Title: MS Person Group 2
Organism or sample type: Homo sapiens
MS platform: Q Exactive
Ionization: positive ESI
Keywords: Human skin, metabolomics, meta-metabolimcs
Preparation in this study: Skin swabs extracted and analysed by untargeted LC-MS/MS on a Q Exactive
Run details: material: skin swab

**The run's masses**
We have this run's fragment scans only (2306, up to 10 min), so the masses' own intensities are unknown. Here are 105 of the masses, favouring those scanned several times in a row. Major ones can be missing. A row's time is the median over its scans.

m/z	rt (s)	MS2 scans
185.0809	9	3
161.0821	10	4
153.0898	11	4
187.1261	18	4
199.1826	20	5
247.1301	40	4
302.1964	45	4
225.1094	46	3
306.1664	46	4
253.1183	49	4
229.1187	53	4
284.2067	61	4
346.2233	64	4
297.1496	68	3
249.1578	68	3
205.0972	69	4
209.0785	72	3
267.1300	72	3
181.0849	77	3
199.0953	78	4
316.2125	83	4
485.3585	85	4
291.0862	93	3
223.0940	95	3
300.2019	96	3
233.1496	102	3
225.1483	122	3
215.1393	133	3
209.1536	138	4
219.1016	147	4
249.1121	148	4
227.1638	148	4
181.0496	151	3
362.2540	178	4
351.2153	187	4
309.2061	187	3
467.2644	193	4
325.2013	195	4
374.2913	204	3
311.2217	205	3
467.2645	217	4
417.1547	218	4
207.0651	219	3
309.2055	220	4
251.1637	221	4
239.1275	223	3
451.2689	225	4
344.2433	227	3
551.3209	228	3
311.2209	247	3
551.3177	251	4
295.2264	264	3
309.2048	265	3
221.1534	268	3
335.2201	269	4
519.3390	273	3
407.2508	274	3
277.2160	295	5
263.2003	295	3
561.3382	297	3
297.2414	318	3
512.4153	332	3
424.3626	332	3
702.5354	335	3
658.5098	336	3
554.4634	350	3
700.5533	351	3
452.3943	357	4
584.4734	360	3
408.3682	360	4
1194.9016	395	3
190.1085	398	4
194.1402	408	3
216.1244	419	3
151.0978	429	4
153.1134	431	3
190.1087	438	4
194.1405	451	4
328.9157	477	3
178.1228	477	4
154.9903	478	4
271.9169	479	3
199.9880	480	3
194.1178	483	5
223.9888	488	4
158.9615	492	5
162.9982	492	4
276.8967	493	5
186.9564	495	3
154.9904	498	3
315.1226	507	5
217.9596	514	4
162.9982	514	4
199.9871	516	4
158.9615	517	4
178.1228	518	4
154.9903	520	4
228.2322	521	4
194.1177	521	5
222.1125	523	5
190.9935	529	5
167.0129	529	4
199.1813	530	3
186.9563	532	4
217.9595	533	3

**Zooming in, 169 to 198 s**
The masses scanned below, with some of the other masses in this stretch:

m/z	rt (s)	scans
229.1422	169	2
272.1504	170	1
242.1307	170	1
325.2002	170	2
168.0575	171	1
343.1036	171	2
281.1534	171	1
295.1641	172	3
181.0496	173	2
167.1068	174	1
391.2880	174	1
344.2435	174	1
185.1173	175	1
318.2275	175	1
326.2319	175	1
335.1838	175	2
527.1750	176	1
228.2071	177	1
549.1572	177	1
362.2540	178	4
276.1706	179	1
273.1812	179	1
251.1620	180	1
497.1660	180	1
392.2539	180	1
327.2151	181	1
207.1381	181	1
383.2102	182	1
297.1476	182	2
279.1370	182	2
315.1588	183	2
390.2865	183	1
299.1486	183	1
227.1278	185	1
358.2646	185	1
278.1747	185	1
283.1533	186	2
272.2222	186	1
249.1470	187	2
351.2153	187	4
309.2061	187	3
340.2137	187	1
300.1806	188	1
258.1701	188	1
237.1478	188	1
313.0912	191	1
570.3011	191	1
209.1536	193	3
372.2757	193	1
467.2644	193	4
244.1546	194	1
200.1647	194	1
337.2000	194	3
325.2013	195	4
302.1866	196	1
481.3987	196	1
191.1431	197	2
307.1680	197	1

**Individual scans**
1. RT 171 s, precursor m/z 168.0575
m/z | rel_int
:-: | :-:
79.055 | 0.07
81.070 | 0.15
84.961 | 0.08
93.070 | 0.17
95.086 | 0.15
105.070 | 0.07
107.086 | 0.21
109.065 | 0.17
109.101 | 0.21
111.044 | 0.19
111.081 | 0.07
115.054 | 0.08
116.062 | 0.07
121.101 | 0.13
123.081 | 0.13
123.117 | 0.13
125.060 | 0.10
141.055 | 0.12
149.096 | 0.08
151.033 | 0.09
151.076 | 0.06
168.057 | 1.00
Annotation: Composition C9H11ClN+; not identified further. Possibly formed in the source.

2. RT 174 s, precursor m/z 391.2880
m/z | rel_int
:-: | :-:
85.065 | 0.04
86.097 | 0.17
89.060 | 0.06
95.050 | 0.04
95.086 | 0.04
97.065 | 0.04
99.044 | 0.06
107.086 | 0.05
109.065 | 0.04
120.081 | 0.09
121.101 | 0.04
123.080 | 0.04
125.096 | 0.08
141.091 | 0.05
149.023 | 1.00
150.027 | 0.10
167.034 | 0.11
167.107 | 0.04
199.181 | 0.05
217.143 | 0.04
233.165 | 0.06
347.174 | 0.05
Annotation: Fragments with one fitting formula: 120.081 C8H10N+, 107.086 C8H11+, 99.044 C5H7O2+, 89.060 C4H9O2+, 86.097 C5H12N+. Possible markers: 86.097 (leucine or isoleucine immonium).

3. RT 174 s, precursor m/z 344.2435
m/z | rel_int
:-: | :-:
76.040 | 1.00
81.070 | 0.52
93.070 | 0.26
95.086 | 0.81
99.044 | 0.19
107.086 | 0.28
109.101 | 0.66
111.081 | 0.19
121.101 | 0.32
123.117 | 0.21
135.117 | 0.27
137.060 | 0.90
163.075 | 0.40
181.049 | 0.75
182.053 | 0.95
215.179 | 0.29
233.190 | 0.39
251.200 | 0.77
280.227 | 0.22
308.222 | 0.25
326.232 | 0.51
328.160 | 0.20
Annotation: Best ion formula, uncertain: C18H34NO5+.
Possible structures for C18H33NO5 [M+H]+ (probability): 0.13 O=C(O)CNC(=O)CCCCCCCCC(=O)CCCCCCO (in silico); 0.87 not listed
Assigned peaks: 76.040 C2H6NO2+; 81.070 C6H9+; 93.070 C7H9+; 95.086 C7H11+; 99.044 C5H7O2+; 107.086 C8H11+; 109.101 C8H13+; 111.081 C7H11O+; 121.101 C9H13+; 123.117 C9H15+; 135.117 C10H15+; 137.060 C8H9O2+; 163.075 C10H11O2+; 181.049 C9H9O4+; 215.179 C16H23+; 233.190 C16H25O+; 251.200 C16H27O2+ (loss of C2H7NO3); 280.227 C17H30NO2+ (loss of CH2O2 + H2O); 308.222 C18H30NO3+ (loss of 2 H2O); 326.232 C18H32NO4+ (loss of H2O)

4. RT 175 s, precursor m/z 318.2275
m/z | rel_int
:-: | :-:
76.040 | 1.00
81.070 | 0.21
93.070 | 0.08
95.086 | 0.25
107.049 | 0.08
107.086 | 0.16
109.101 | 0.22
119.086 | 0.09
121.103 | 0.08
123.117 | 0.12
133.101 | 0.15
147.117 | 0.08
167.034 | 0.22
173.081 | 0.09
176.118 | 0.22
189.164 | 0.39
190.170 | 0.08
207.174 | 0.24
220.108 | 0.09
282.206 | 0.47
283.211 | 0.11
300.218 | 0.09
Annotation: Likely formula C16H31NO5 ([M+H]+, ion C16H32NO5+).
Assigned peaks: 76.040 C2H6NO2+; 81.070 C6H9+; 93.070 C7H9+; 95.086 C7H11+; 107.049 C7H7O+; 107.086 C8H11+; 109.101 C8H13+; 119.086 C9H11+; 123.117 C9H15+ (loss of C7H17NO5); 133.101 C10H13+; 147.117 C11H15+; 173.081 C8H13O4+ (loss of C8H19NO); 189.164 C14H21+; 207.174 C14H23O+; 282.206 C16H28NO3+ (loss of 2 H2O); 300.218 C16H30NO4+ (loss of H2O)

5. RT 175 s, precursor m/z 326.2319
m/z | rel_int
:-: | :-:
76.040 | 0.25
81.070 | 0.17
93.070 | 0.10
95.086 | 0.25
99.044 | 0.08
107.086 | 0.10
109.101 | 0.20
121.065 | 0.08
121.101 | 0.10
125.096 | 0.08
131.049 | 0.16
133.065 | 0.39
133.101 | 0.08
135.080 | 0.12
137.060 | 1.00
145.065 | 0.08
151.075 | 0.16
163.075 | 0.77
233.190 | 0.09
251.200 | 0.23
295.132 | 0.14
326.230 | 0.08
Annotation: Composition C18H32NO4+; not identified further.
Assigned peaks: 81.070 C6H9+; 93.070 C7H9+; 95.086 C7H11+; 99.044 C5H7O2+; 107.086 C8H11+; 109.101 C8H13+; 121.065 C8H9O+; 121.101 C9H13+; 125.096 C8H13O+; 131.049 C9H7O+; 133.065 C9H9O+; 133.101 C10H13+ (loss of C8H19NO4); 135.080 C9H11O+ (loss of C9H21NO3); 137.060 C8H9O2+ (loss of C10H23NO2); 145.065 C10H9O+; 151.075 C9H11O2+ (loss of C9H21NO2); 163.075 C10H11O2+; 233.190 C16H25O+ (loss of C2H7NO3); 251.200 C16H27O2+ (loss of C2H5NO2); 326.230 C18H32NO4+ precursor

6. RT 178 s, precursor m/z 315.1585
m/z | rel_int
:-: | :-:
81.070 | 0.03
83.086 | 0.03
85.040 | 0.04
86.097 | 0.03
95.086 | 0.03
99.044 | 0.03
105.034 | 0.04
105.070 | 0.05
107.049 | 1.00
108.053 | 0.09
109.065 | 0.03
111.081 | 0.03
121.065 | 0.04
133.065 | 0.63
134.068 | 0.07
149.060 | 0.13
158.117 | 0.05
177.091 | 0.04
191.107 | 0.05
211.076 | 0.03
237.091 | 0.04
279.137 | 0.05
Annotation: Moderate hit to Platyphyllonol, c1cc(CCC(=O)CC(O)CCc2ccc(O)cc2)ccc1O; C19H22O4 as [M+H]+. The formula is firmer than the structure.
Assigned peaks: 105.070 C8H9+; 107.049 C7H7O+; 121.065 C8H9O+ (loss of C11H14O3); 133.065 C9H9O+ (loss of C10H14O3)

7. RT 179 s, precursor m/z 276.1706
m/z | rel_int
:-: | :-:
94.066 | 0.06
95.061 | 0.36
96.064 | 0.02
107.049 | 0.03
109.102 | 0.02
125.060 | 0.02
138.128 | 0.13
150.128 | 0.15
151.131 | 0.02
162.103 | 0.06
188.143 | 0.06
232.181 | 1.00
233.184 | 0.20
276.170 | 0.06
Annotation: Composition C15H22N3O2+; not identified further.
Possible structures for C15H21N3O2 [M+H]+ (probability): 0.12 CCCCCc1cccn1C(Cc1cnc[nH]1)C(=O)O (in silico); 0.88 not listed
Assigned peaks: 94.066 C6H8N+ (loss of C9H14N2O2); 95.061 C5H7N2+ (loss of C10H15NO2); 138.128 C9H16N+ (loss of C6H6N2O2); 150.128 C10H16N+ (loss of C5H6N2O2); 162.103 C9H12N3+ (loss of C6H10O2); 188.143 C13H18N+ (loss of C2H4N2O2); 232.181 C14H22N3+ (loss of CO2); 276.170 C15H22N3O2+ precursor

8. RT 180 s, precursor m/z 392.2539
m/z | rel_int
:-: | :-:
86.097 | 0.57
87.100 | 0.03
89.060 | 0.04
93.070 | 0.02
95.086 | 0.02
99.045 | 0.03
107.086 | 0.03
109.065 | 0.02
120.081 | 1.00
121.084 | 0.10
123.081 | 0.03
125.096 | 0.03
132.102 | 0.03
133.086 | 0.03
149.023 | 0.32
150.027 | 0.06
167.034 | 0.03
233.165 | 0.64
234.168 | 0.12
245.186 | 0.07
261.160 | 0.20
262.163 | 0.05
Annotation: Tentatively Phe-Leu-Leu, CC(C)CC(NC(=O)C(CC(C)C)NC(=O)C(N)Cc1ccccc1)C(=O)O or a related isomer (C21H33N3O4, [M+H]+).
Possible structures for C21H33N3O4 [M+H]+ (probability): 0.34 Phe-Leu-Leu, CC(C)CC(NC(=O)C(CC(C)C)NC(=O)C(N)Cc1ccccc1)C(=O)O; 0.14 Phe-Leu-Ile, CCC(C)C(NC(=O)C(CC(C)C)NC(=O)C(N)Cc1ccccc1)C(=O)O; 0.08 Phe-Ile-Leu, CCC(C)C(NC(=O)C(N)Cc1ccccc1)C(=O)NC(CC(C)C)C(=O)O; 0.05 Phe-Ile-Ile, CCC(C)C(NC(=O)C(NC(=O)C(N)Cc1ccccc1)C(C)CC)C(=O)O; 0.39 not listed
Assigned peaks: 86.097 C5H12N+; 120.081 C8H10N+; 149.023 C8H5O3+; 233.165 C14H21N2O+ (loss of C7H13NO3); 245.186 C12H25N2O3+ (loss of C9H9NO); 261.160 C15H21N2O2+ (loss of C6H13NO2)

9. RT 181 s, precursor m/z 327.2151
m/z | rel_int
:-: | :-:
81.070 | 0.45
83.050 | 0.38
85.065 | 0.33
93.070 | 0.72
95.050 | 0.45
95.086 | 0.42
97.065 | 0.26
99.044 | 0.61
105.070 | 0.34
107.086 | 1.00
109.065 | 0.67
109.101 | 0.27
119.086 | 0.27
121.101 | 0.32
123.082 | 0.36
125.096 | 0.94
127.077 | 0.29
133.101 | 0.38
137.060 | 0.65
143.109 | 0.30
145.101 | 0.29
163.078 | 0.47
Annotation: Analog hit: Sterebin A | CC(=O)C=CC1C(C)(O)C(O)C(O)C2C(C)(C)CCCC21C | [M+H]+ | delta +15.9949 | +O. (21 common, 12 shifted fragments) Ion C18H31O5+, neutral C18H30O5. Treat the relationship as a lead only.
Assigned peaks: 81.070 C6H9+; 83.050 C5H7O+; 85.065 C5H9O+; 93.070 C7H9+; 95.050 C6H7O+; 95.086 C7H11+; 97.065 C6H9O+; 99.044 C5H7O2+; 105.070 C8H9+; 107.086 C8H11+; 109.065 C7H9O+; 109.101 C8H13+; 119.086 C9H11+; 121.101 C9H13+; 125.096 C8H13O+; 133.101 C10H13+ (loss of C8H18O5); 137.060 C8H9O2+ (loss of C10H22O3); 145.101 C11H13+

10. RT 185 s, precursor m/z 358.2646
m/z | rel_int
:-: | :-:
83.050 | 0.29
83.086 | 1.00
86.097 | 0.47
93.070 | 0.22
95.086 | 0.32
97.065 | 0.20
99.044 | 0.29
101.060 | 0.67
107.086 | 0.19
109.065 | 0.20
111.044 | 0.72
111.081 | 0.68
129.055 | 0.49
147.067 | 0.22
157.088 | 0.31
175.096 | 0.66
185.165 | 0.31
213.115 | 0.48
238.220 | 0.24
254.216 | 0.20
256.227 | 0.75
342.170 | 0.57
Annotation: Fragments with one fitting formula: 111.081 C7H11O+, 111.044 C6H7O2+, 109.065 C7H9O+, 107.086 C8H11+, 101.060 C5H9O2+, 99.044 C5H7O2+, 97.065 C6H9O+, 95.086 C7H11+, 93.070 C7H9+, 86.097 C5H12N+, 83.086 C6H11+, 83.050 C5H7O+. Possible markers: 86.097 (leucine or isoleucine immonium).

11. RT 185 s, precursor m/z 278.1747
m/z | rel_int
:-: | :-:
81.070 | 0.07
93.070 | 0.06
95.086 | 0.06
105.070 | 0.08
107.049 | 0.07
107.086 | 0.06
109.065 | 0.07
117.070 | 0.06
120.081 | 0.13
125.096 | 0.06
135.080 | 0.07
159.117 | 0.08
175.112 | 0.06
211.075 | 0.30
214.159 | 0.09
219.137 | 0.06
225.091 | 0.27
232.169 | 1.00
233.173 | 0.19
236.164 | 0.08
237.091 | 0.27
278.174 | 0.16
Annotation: Likely formula C16H23NO3 ([M+H]+, ion C16H24NO3+).
Assigned peaks: 81.070 C6H9+ (loss of C10H15NO3); 93.070 C7H9+ (loss of C9H15NO3); 95.086 C7H11+ (loss of C9H13NO3); 105.070 C8H9+ (loss of C8H15NO3); 107.049 C7H7O+ (loss of C9H17NO2); 107.086 C8H11+ (loss of C8H13NO3); 109.065 C7H9O+ (loss of C9H15NO2); 117.070 C9H9+ (loss of C7H15NO3); 120.081 C8H10N+ (loss of C8H14O3); 125.096 C8H13O+ (loss of C8H11NO2); 135.080 C9H11O+ (loss of C7H13NO2); 159.117 C12H15+ (loss of C4H9NO3); 175.112 C12H15O+ (loss of C4H9NO2); 214.159 C15H20N+ (loss of CH2O2 + H2O); 219.137 C14H19O2+ (loss of C2H5NO); 232.169 C15H22NO+ (loss of CH2O2); 236.164 C14H22NO2+ (loss of C2H2O); 278.174 C16H24NO3+ precursor

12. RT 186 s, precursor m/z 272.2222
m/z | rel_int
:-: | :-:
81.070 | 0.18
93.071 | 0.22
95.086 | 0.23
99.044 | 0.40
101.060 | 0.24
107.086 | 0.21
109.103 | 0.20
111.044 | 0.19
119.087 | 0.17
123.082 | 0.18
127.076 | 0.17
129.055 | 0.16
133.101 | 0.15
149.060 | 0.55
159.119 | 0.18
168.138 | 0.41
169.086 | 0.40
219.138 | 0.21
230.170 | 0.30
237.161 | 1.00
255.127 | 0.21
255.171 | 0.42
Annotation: Best ion formula, uncertain: C15H30NO3+.

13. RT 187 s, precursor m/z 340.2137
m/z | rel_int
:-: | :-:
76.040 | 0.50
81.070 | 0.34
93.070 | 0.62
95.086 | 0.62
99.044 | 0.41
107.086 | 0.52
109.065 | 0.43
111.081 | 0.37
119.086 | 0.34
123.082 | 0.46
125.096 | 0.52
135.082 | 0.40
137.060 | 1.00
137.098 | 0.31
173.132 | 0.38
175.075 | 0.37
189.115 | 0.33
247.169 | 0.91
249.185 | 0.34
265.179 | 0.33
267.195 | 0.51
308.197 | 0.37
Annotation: Best ion formula, uncertain: C18H30NO5+.
Assigned peaks: 76.040 C2H6NO2+; 81.070 C6H9+; 93.070 C7H9+; 95.086 C7H11+; 99.044 C5H7O2+; 107.086 C8H11+; 109.065 C7H9O+; 111.081 C7H11O+; 119.086 C9H11+; 125.096 C8H13O+; 137.060 C8H9O2+; 173.132 C13H17+ (loss of C5H13NO5); 175.075 C11H11O2+; 189.115 C12H15NO+•; 247.169 C16H23O2+ (loss of C2H7NO3); 249.185 C16H25O2+ (loss of C2H5NO3); 265.179 C16H25O3+ (loss of C2H5NO2); 267.195 C16H27O3+ (loss of C2H3NO2)

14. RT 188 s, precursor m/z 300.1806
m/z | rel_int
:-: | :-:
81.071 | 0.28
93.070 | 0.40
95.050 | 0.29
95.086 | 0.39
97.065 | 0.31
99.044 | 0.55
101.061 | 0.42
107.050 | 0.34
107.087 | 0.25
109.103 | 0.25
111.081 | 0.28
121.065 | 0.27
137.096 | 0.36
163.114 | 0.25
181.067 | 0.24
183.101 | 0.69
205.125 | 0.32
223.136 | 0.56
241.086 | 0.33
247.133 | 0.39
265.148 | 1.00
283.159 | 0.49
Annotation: Likely formula C15H22O5 ([M+NH4]+, ion C15H26NO5+).
Assigned peaks: 81.071 C6H9+; 93.070 C7H9+; 95.050 C6H7O+; 95.086 C7H11+; 97.065 C6H9O+; 99.044 C5H7O2+; 107.050 C7H7O+ (loss of C8H19NO4); 111.081 C7H11O+ (loss of C8H15NO4); 121.065 C8H9O+ (loss of C7H17NO4); 137.096 C9H13O+ (loss of C6H13NO4); 183.101 C10H15O3+ (loss of C5H11NO2); 247.133 C15H19O3+ (loss of 2 H2O + NH3)

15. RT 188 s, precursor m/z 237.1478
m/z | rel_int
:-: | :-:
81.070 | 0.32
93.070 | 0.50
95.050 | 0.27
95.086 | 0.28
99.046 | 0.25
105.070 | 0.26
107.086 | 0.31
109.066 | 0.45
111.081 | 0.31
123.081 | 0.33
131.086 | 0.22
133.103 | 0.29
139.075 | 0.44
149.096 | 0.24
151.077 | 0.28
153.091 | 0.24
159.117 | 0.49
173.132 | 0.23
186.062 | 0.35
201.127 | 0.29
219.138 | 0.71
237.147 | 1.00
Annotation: Formula only (level 4): ion C14H21O3+; adduct uncertain.
Assigned peaks: 81.070 C6H9+ (loss of C8H12O3); 93.070 C7H9+ (loss of C7H12O3); 95.050 C6H7O+ (loss of C8H14O2); 95.086 C7H11+ (loss of C7H10O3); 105.070 C8H9+ (loss of C6H12O3); 107.086 C8H11+ (loss of C6H10O3); 111.081 C7H11O+ (loss of C7H10O2); 123.081 C8H11O+ (loss of C6H10O2); 131.086 C10H11+ (loss of C4H10O3); 139.075 C8H11O2+ (loss of C6H10O); 149.096 C10H13O+ (loss of C4H8O2); 153.091 C9H13O2+ (loss of C5H8O); 159.117 C12H15+ (loss of C2H6O3); 173.132 C13H17+ (loss of CH2O2 + H2O); 201.127 C14H17O+ (loss of 2 H2O); 219.138 C14H19O2+ (loss of H2O); 237.147 C14H21O3+ precursor

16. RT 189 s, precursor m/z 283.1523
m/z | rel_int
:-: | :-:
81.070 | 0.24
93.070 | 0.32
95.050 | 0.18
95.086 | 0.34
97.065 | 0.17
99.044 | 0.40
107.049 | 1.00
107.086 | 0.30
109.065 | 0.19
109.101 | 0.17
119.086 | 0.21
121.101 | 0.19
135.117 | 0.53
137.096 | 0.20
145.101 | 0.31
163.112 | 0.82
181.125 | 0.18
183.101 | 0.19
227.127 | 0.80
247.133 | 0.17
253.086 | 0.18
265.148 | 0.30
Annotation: Likely formula C15H22O5 ([M+H]+, ion C15H23O5+).
Assigned peaks: 81.070 C6H9+; 93.070 C7H9+ (loss of C8H14O5); 95.050 C6H7O+ (loss of C9H16O4); 95.086 C7H11+ (loss of C8H12O5); 97.065 C6H9O+ (loss of C9H14O4); 99.044 C5H7O2+ (loss of C10H16O3); 107.049 C7H7O+ (loss of C8H16O4); 107.086 C8H11+ (loss of C7H12O5); 109.065 C7H9O+ (loss of C8H14O4); 109.101 C8H13+ (loss of C7H10O5); 119.086 C9H11+ (loss of C6H12O5); 121.101 C9H13+ (loss of C6H10O5); 135.117 C10H15+ (loss of C5H8O5); 137.096 C9H13O+ (loss of C6H10O4); 145.101 C11H13+ (loss of C4H10O5); 163.112 C11H15O+ (loss of C4H8O4); 183.101 C10H15O3+ (loss of C5H8O2); 227.127 C12H19O4+ (loss of C3H4O); 247.133 C15H19O3+ (loss of 2 H2O)

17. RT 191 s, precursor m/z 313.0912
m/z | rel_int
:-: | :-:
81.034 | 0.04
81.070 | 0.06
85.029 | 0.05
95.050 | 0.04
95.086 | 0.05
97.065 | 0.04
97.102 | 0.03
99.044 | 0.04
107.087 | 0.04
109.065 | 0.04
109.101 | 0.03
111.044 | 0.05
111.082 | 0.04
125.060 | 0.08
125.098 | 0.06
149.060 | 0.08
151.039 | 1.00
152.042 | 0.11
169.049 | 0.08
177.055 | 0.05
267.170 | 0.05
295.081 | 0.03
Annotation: Composition C14H17O8+; not identified further.
Assigned peaks: 81.070 C6H9+; 85.029 C4H5O2+; 95.086 C7H11+; 99.044 C5H7O2+; 109.065 C7H9O+; 111.044 C6H7O2+; 125.060 C7H9O2+ (loss of C7H8O6); 149.060 C9H9O2+ (loss of C5H8O6); 151.039 C8H7O3+ (loss of C6H10O5); 169.049 C8H9O4+ (loss of C6H8O4); 177.055 C10H9O3+ (loss of C4H8O5)

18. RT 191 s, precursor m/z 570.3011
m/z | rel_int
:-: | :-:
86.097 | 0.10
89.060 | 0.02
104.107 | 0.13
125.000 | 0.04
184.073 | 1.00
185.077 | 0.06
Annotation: Fragments with one fitting formula: 104.107 C5H14NO+, 86.097 C5H12N+.

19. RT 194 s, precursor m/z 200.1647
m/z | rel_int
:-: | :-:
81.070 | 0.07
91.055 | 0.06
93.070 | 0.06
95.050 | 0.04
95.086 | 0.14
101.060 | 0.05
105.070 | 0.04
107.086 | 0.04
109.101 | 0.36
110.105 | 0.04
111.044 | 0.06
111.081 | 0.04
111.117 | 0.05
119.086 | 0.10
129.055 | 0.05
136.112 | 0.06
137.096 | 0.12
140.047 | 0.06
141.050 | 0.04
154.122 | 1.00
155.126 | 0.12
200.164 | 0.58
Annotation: Likely formula C11H21NO2 ([M+H]+, ion C11H22NO2+).
Assigned peaks: 81.070 C6H9+ (loss of C5H13NO2); 91.055 C7H7+; 93.070 C7H9+; 95.086 C7H11+ (loss of C4H11NO2); 101.060 C5H9O2+ (loss of C6H13N); 105.070 C8H9+; 109.101 C8H13+ (loss of C3H9NO2); 111.117 C8H15+ (loss of C3H7NO2); 119.086 C9H11+; 136.112 C9H14N+; 137.096 C9H13O+; 154.122 C9H16NO+ (loss of C2H6O); 200.164 C11H22NO2+ precursor

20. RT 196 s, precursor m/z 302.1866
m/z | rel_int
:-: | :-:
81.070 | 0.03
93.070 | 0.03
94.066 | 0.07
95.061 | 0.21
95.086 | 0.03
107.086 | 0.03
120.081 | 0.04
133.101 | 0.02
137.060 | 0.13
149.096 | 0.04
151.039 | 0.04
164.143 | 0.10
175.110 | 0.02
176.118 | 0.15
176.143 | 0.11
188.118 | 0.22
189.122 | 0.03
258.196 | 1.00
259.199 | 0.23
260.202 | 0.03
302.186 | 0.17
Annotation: Formula C17H23N3O2 ([M+H]+), rings plus double bonds: 8. No structure assigned.
Assigned peaks: 94.066 C6H8N+; 95.061 C5H7N2+; 137.060 C8H9O2+ (loss of C9H15N3); 149.096 C10H13O+ (loss of C7H11N3O); 164.143 C11H18N+ (loss of C6H6N2O2); 176.118 C10H14N3+ (loss of C7H10O2); 176.143 C12H18N+ (loss of C5H6N2O2); 188.118 C11H14N3+ (loss of C6H10O2); 258.196 C16H24N3+ (loss of CO2); 302.186 C17H24N3O2+ precursor

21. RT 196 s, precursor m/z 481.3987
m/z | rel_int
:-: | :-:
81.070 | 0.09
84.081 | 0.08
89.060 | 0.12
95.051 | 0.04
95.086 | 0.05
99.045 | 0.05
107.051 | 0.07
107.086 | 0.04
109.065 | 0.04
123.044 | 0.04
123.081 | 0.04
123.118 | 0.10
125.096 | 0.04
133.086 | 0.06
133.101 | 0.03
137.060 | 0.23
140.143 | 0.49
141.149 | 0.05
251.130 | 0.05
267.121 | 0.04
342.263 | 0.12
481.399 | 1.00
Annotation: Likely formula C28H52N2O4 ([M+H]+, ion C28H53N2O4+).
Possible structures for C28H52N2O4 [M+H]+ (probability): 0.16 Bis(2,2,6,6-tetramethyl-4-piperidyl)sebacate, CC1(C)CC(OC(=O)CCCCCCCCC(=O)OC2CC(C)(C)NC(C)(C)C2)CC(C)(C)N1; 0.04 CC1(C)CC(OC(=O)C(CCCCCCCC(=O)O)C2CC(C)(C)NC(C)(C)C2)CC(C)(C)N1; 0.03 bis(2,2,4,6-tetramethylpiperidin-4-yl) decanedioate, CC1CC(C)(OC(=O)CCCCCCCCC(=O)OC2(C)CC(C)NC(C)(C)C2)CC(C)(C)N1; 0.03 bis(2,2,6,6-tetramethylpiperidin-3-yl) decanedioate, CC1(C)CCC(OC(=O)CCCCCCCCC(=O)OC2CCC(C)(C)NC2(C)C)C(C)(C)N1; 0.74 not listed
Assigned peaks: 81.070 C6H9+; 84.081 C5H10N+; 95.086 C7H11+; 99.045 C5H7O2+; 107.086 C8H11+; 109.065 C7H9O+; 123.044 C7H7O2+; 123.081 C8H11O+; 125.096 C8H13O+; 133.101 C10H13+; 137.060 C8H9O2+; 140.143 C9H18N+; 342.263 C19H36NO4+ (loss of C9H17N); 481.399 C28H53N2O4+ precursor

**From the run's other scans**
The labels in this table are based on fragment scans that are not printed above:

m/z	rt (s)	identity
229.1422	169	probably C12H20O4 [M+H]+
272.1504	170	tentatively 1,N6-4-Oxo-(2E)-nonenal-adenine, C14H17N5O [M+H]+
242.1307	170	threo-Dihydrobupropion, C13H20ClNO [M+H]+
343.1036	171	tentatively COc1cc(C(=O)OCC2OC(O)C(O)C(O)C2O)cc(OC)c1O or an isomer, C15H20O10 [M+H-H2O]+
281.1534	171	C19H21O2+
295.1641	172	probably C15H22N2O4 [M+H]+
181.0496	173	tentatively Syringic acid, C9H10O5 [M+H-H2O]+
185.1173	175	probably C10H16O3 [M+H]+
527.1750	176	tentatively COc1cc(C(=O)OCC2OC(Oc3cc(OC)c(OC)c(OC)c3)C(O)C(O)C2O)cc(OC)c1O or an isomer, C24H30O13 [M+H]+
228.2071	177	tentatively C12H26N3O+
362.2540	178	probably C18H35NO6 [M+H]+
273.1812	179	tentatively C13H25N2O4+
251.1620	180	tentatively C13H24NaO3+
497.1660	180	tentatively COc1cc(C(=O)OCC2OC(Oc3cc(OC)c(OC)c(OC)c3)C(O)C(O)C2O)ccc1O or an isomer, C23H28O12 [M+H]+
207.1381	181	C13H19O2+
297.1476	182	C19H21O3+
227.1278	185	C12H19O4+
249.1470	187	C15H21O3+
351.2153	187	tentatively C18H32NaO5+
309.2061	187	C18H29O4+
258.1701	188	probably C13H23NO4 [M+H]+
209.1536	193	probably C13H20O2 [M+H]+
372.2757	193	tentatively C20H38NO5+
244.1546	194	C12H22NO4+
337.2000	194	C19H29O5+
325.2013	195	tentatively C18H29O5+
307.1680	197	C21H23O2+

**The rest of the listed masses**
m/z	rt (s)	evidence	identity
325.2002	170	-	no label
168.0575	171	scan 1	probably C9H11ClN+
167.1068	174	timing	probably [M+H-H2O]+ of the molecule that gives 185.1173 (C10H16O3)
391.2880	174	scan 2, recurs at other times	no label (perhaps background, or a peak's tail)
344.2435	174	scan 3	tentatively C18H34NO5+
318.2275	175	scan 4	probably C16H31NO5 [M+H]+
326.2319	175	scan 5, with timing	probably [M+H-2H2O]+ of the molecule that gives 362.2540 (C18H35NO6)
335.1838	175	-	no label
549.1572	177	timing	probably [M+Na]+ of the molecule that gives 527.1750 (C24H30O13)
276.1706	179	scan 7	C15H22N3O2+
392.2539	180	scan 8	tentatively Phe-Leu-Leu or an isomer, C21H33N3O4 [M+H]+
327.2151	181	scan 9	probably C18H30O5 [M+H]+
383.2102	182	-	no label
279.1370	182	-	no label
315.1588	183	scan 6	tentatively Platyphyllonol or an isomer, C19H22O4 [M+H]+
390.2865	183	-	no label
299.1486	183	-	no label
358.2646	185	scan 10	no label
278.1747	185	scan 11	probably C16H23NO3 [M+H]+
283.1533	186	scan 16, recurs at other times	probably C15H22O5 [M+H]+ (perhaps background, or a peak's tail)
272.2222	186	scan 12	tentatively C15H30NO3+
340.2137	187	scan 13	tentatively C18H30NO5+
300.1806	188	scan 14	probably C15H22O5 [M+NH4]+
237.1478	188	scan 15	C14H21O3+
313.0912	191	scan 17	C14H17O8+
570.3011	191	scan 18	no label
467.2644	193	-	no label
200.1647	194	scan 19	probably C11H21NO2 [M+H]+
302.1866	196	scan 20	probably C17H23N3O2 [M+H]+
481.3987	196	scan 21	probably C28H52N2O4 [M+H]+
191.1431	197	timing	probably [M+H-H2O]+ of the molecule that gives 209.1536 (C13H20O2)

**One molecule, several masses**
- At 175 s, 2 masses probably come from one molecule, C10H16O3: 185.1173 [M+H]+ and 167.1068 [M+H-H2O]+.
- At 176 s, 2 masses probably come from one molecule, tentatively COc1cc(C(=O)OCC2OC(Oc3cc(OC)c(OC)c(OC)c3)C(O)C(O)C2O)cc(OC)c1O or an isomer (C24H30O13): 527.1750 [M+H]+ and 549.1572 [M+Na]+.
- At 178 s, 2 masses probably come from one molecule, C18H35NO6: 362.2540 [M+H]+ and 326.2319 [M+H-2H2O]+.
- At 193 s, 2 masses probably come from one molecule, C13H20O2: 209.1536 [M+H]+ and 191.1431 [M+H-H2O]+.